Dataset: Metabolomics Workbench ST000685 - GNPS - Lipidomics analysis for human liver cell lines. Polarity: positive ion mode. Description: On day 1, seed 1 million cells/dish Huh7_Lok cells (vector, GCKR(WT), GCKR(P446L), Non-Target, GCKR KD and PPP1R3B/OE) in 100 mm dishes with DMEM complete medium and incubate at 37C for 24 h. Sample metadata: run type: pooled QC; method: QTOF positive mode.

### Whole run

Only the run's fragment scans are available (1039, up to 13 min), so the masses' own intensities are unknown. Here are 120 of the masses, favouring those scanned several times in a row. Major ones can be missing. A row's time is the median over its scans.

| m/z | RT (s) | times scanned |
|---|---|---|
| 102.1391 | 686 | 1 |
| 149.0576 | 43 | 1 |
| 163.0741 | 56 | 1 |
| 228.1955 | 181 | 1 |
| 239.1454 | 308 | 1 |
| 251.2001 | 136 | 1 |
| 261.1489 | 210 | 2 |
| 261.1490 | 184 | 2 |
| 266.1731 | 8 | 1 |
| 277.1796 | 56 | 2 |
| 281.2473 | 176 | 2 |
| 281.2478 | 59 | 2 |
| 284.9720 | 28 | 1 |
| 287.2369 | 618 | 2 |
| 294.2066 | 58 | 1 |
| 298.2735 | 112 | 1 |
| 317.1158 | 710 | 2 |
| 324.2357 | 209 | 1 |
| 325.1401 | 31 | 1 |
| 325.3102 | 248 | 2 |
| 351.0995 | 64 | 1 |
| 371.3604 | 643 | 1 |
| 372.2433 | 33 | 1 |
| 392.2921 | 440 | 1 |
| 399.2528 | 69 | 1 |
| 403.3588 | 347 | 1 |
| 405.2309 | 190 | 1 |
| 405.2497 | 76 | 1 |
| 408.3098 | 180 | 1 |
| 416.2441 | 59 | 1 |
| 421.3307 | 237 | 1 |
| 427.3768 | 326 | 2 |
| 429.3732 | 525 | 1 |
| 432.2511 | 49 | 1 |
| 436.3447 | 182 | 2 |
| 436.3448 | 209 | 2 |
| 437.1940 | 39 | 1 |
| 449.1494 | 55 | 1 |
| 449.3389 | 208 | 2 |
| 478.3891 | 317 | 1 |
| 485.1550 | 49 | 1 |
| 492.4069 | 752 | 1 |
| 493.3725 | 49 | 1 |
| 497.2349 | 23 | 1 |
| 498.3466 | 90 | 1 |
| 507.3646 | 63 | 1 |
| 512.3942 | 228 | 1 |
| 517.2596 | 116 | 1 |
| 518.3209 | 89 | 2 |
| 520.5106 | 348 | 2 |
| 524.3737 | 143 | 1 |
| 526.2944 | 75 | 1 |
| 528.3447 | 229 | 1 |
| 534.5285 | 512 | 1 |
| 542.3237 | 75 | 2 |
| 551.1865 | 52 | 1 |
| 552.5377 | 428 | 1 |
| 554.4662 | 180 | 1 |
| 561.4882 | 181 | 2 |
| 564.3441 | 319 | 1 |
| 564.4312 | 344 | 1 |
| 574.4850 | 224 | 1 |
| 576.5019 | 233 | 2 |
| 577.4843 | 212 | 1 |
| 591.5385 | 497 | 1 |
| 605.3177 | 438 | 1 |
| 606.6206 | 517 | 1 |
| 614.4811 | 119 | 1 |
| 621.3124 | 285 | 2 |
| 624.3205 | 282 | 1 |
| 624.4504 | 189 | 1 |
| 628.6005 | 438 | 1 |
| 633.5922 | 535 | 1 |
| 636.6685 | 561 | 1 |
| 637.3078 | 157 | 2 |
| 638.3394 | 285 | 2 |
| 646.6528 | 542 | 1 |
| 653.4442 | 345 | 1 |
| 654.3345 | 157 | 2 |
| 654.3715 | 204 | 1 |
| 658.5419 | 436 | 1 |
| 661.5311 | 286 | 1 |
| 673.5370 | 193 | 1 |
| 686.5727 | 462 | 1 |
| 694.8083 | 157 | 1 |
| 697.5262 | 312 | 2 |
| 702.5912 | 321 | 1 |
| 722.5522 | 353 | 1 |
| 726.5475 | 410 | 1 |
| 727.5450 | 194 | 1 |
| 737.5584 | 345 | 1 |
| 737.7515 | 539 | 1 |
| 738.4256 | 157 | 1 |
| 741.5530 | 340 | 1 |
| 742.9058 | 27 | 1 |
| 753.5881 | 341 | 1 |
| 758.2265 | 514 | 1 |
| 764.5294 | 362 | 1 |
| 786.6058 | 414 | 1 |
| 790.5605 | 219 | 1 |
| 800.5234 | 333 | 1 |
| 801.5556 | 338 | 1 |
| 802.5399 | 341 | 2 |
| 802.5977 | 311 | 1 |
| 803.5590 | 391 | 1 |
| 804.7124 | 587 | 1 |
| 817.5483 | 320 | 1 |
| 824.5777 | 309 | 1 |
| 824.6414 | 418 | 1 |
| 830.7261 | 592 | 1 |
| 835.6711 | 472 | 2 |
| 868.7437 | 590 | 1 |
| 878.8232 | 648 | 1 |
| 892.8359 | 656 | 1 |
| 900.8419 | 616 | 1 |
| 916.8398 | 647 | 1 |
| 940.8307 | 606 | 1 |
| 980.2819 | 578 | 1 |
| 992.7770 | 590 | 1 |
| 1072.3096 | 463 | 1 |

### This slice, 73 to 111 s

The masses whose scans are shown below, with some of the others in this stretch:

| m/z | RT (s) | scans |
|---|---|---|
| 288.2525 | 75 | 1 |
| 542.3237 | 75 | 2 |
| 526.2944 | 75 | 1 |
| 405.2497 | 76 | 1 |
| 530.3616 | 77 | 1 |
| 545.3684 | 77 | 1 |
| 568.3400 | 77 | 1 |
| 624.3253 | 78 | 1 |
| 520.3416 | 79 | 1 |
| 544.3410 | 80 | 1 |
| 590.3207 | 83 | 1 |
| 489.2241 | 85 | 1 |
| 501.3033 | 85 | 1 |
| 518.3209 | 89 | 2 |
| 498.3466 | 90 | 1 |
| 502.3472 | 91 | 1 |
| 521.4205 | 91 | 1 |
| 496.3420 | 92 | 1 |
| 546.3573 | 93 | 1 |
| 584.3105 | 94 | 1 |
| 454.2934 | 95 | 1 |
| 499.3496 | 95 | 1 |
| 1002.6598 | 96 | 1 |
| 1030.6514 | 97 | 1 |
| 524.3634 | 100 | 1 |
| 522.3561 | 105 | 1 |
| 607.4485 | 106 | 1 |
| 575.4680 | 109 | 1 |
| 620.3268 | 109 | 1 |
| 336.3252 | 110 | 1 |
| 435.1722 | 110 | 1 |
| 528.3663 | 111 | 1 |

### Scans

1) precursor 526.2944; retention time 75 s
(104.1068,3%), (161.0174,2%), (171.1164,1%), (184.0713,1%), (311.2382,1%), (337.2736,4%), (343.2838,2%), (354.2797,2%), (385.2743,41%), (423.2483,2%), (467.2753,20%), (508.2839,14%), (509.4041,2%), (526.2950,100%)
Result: LPE 22:6, C27H44NO7P, [M+H]+; lysophosphatidylethanolamine by its class-specific fragments. Double-bond position and branching are not determined.
Peaks: 337.2736: C21H37O3+; 343.2838: C20H39O4+; 354.2797: C24H36NO+; 385.2743: C25H37O3+; 508.2839: C27H43NO6P+ (H2O lost); 526.2950: precursor

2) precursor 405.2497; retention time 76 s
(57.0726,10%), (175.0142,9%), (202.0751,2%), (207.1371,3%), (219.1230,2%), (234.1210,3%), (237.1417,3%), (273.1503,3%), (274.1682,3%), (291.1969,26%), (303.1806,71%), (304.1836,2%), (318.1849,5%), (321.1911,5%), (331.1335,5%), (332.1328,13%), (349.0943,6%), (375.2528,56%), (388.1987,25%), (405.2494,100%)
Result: Likely formula C21H32N4O4 ([M+H]+, ion C21H33N4O4+). (p = 0.77). Class: Benzene and substituted derivatives.
Ranked candidates for C21H32N4O4 [M+H]+: 0.11 CC(C)(C)C(=O)Nc1cc(NC(=O)C(C)(C)C)c(NC(=O)C(C)(C)C)cc1N=O (in silico); 0.08 CC(C)(C)C(=O)Nc1cc(NC(=O)C(C)(C)C)c(N=O)c(NC(=O)C(C)(C)C)c1 (in silico); 0.81 something else
Peaks: 207.1371: C13H19O2+; 291.1969: C18H27O3+; 303.1806: C16H23N4O2+; 321.1911: C16H25N4O3+ (C5H8O lost); 405.2494: precursor

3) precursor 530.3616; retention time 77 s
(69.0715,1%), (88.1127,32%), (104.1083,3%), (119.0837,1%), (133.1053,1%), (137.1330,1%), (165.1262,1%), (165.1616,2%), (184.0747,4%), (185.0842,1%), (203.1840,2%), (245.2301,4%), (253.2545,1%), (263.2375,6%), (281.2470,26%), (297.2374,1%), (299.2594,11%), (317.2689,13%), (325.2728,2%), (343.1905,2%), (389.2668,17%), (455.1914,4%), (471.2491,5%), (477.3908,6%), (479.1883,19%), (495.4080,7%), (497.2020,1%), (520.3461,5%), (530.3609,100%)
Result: By mass alone: 104.1083 C5H14NO+, 88.1127 C5H14N+. No formula scored well. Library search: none.

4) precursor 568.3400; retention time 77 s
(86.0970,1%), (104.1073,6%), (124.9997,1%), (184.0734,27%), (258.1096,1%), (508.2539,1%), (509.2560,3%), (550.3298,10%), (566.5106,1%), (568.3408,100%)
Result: Level 3: LPC 22:6 | C30H50NO7P | [M+H]+.
Peaks: 104.1073: C5H14NO+; 124.9997: C2H6O4P+; 184.0734: C5H15NO4P+; 550.3298: C30H49NO6P+ (H2O lost); 568.3408: precursor

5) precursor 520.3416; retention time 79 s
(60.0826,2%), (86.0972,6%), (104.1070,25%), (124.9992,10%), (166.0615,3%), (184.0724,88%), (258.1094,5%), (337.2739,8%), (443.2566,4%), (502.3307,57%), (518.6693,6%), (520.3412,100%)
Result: Level 3: LPC 18:2 | C26H50NO7P | [M+H]+.
Peaks: 86.0972: C5H12N+; 104.1070: C5H14NO+; 124.9992: C2H6O4P+; 184.0724: C5H15NO4P+; 258.1094: C8H21NO6P+; 337.2739: C21H37O3+; 443.2566: C23H40O6P+; 502.3307: C26H49NO6P+ (H2O lost); 520.3412: precursor

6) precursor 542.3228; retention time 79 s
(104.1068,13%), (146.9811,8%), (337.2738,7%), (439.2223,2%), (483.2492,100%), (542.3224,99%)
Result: Appears at about the same time as scan 5, and the two masses fit one molecule, C26H50NO7P, as [M+H]+ there and [M+Na]+ here. The ion is then C26H50NNaO7P+.
Peaks: 104.1068: C5H14NO+; 146.9811: C2H5NaO4P+; 483.2492: C23H41NaO7P+ (C3H9N lost); 542.3224: precursor

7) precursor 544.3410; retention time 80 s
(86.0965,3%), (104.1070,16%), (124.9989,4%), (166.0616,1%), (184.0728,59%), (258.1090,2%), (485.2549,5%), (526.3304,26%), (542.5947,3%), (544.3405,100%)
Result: Lipid: LPC 20:4 (C28H50NO7P, [M+H]+).
Peaks: 86.0965: C5H12N+; 104.1070: C5H14NO+; 124.9989: C2H6O4P+; 184.0728: C5H15NO4P+; 526.3304: C28H49NO6P+ (H2O lost); 544.3405: precursor

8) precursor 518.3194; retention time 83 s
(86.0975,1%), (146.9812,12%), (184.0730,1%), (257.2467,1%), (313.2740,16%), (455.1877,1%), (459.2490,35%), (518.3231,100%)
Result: A weak lead: LPC 16:0, C24H50NO7P, [M+Na]+. (p = 0.64).
Peaks: 146.9812: C2H5NaO4P+; 313.2740: C19H37O3+; 459.2490: C21H41NaO7P+ (C3H9N lost); 518.3231: precursor

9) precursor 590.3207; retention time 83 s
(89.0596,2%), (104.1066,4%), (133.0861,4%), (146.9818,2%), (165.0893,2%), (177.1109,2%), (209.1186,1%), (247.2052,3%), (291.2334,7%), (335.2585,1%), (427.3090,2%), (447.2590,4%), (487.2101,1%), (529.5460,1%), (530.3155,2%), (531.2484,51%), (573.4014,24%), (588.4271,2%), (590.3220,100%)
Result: Probably LPC 22:6, C30H50NO7P, as [M+Na]+. (p = 0.72).
Peaks: 104.1066: C5H14NO+; 146.9818: C2H5NaO4P+; 247.2052: C17H27O+; 291.2334: C19H31O2+; 531.2484: C27H41NaO7P+ (C3H9N lost); 590.3220: precursor

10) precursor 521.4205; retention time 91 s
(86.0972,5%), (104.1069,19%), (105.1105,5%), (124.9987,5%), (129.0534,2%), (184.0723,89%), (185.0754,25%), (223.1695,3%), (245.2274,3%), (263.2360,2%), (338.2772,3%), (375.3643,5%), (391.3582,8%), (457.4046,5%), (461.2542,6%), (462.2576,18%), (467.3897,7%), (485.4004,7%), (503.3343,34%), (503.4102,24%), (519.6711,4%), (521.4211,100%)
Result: By mass alone: 104.1069 C5H14NO+, 86.0972 C5H12N+. No formula scored well. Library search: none.

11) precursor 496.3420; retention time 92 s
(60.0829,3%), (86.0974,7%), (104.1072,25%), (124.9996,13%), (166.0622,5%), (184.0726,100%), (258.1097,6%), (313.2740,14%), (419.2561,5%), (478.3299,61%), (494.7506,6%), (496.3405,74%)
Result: Appears at about the same time as scan 8, and the two masses fit one molecule, C24H50NO7P, as [M+Na]+ there and [M+H]+ here. lysophosphatidylcholine; LPC 16:0; C24H50NO7P; [M+H]+.
Peaks: 86.0974: C5H12N+; 104.1072: C5H14NO+; 124.9996: C2H6O4P+; 166.0622: C5H13NO3P+; 184.0726: C5H15NO4P+; 313.2740: C19H37O3+; 419.2561: C21H40O6P+; 478.3299: C24H49NO6P+ (H2O lost); 496.3405: precursor

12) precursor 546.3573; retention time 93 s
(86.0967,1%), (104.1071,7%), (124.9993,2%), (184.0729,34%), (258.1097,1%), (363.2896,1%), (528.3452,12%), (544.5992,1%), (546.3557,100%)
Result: Fragments are those of a lysophosphatidylcholine. Mass fits LPC 20:3, C28H52NO7P, as [M+H]+.
Peaks: 104.1071: C5H14NO+; 124.9993: C2H6O4P+; 184.0729: C5H15NO4P+; 528.3452: C28H51NO6P+ (H2O lost); 546.3557: precursor

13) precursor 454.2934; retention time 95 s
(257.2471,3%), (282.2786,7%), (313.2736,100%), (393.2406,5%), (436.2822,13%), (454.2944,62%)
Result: lysophosphatidylethanolamine; LPE 16:0; C21H44NO7P; [M+H]+.
Peaks: 282.2786: C18H36NO+; 313.2736: C19H37O3+; 393.2406: C19H38O6P+ (C2H7NO lost); 436.2822: C21H43NO6P+ (H2O lost); 454.2944: precursor

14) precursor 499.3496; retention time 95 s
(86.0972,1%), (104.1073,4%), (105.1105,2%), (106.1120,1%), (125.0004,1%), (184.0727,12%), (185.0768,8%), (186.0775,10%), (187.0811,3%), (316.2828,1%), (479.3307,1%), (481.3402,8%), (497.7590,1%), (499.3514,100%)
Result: By mass alone: 104.1073 C5H14NO+, 86.0972 C5H12N+. Tentative formulas, best first: C28H48N2NaO4+ 0.08. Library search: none.

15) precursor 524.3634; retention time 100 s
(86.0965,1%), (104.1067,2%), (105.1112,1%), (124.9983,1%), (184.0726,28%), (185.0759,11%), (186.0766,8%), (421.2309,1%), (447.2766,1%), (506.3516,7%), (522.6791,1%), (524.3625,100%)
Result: Best ion formula, uncertain: C26H53NO7P+. What was isolated is the M+2 isotope of that ion. (p = 0.59)

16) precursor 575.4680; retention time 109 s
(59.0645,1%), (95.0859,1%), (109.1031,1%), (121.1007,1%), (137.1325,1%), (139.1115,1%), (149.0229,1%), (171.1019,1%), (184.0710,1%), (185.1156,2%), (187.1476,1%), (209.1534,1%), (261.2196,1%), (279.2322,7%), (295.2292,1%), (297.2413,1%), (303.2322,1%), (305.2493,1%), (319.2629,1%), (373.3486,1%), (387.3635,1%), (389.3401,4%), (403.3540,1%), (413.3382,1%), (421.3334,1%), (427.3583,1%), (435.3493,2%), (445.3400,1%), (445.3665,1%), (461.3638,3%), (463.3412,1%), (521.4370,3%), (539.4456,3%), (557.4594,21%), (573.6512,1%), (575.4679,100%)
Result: Best ion formula, uncertain: C36H63O5+. (p = 0.83).
Peaks: 95.0859: C7H11+; 121.1007: C9H13+; 137.1325: C10H17+; 139.1115: C9H15O+; 149.0229: C8H5O3+; 171.1019: C9H15O3+; 185.1156: C10H17O3+; 261.2196: C18H29O+; 279.2322: C18H31O2+; 305.2493: C20H33O2+; 373.3486: C26H45O+; 389.3401: C26H45O2+; 403.3540: C27H47O2+; 427.3583: C29H47O2+; 435.3493: C27H47O4+; 445.3665: C29H49O3+; 461.3638: C29H49O4+; 463.3412: C28H47O5+; 521.4370: C36H57O2+ (3 H2O lost); 539.4456: C36H59O3+ (2 H2O lost); 557.4594: C36H61O4+ (H2O lost); 575.4679: precursor

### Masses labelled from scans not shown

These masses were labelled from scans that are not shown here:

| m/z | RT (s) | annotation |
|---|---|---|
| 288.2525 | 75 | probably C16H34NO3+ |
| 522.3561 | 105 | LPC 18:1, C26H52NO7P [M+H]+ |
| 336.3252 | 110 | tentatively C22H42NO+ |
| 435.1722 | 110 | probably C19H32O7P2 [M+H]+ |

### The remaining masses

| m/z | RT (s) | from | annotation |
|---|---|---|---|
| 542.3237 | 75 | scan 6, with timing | probably [M+Na]+ of the molecule that gives 520.3416 (LPC 18:2) |
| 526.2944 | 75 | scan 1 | LPE 22:6, C27H44NO7P [M+H]+ |
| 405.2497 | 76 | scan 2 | probably C21H32N4O4 [M+H]+ |
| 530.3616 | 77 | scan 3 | unassigned |
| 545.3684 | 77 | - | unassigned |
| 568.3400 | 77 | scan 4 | LPC 22:6, C30H50NO7P [M+H]+ |
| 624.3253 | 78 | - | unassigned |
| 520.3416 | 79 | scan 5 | LPC 18:2, C26H50NO7P [M+H]+ |
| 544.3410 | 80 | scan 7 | LPC 20:4, C28H50NO7P [M+H]+ |
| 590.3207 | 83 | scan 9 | likely LPC 22:6, C30H50NO7P [M+Na]+ |
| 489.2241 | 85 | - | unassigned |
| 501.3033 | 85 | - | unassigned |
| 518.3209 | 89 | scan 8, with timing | probably [M+Na]+ of the molecule that gives 496.3420 (LPC 16:0) |
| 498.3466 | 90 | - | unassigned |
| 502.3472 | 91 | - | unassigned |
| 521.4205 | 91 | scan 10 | unassigned |
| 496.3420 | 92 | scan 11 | LPC 16:0, C24H50NO7P [M+H]+ |
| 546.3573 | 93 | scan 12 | LPC 20:3, C28H52NO7P [M+H]+ |
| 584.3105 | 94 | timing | probably [M+K]+ of the molecule that gives 546.3573 (LPC 20:3) |
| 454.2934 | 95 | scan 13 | LPE 16:0, C21H44NO7P [M+H]+ |
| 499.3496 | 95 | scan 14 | unassigned |
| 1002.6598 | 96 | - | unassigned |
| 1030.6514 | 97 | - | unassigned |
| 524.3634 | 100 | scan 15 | perhaps an isotope peak of C26H53NO7P+ |
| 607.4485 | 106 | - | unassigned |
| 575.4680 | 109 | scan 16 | tentatively C36H63O5+ |
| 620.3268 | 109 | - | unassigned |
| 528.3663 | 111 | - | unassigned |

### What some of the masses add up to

- At 79 s, 2 masses probably come from one molecule, LPC 18:2 (C26H50NO7P): 520.3416 [M+H]+ and 542.3237 [M+Na]+.
- At 92 s, 2 masses probably come from one molecule, LPC 16:0 (C24H50NO7P): 496.3420 [M+H]+ and 518.3209 [M+Na]+.
- At 93 s, 2 masses probably come from one molecule, LPC 20:3 (C28H52NO7P): 546.3573 [M+H]+ and 584.3105 [M+K]+.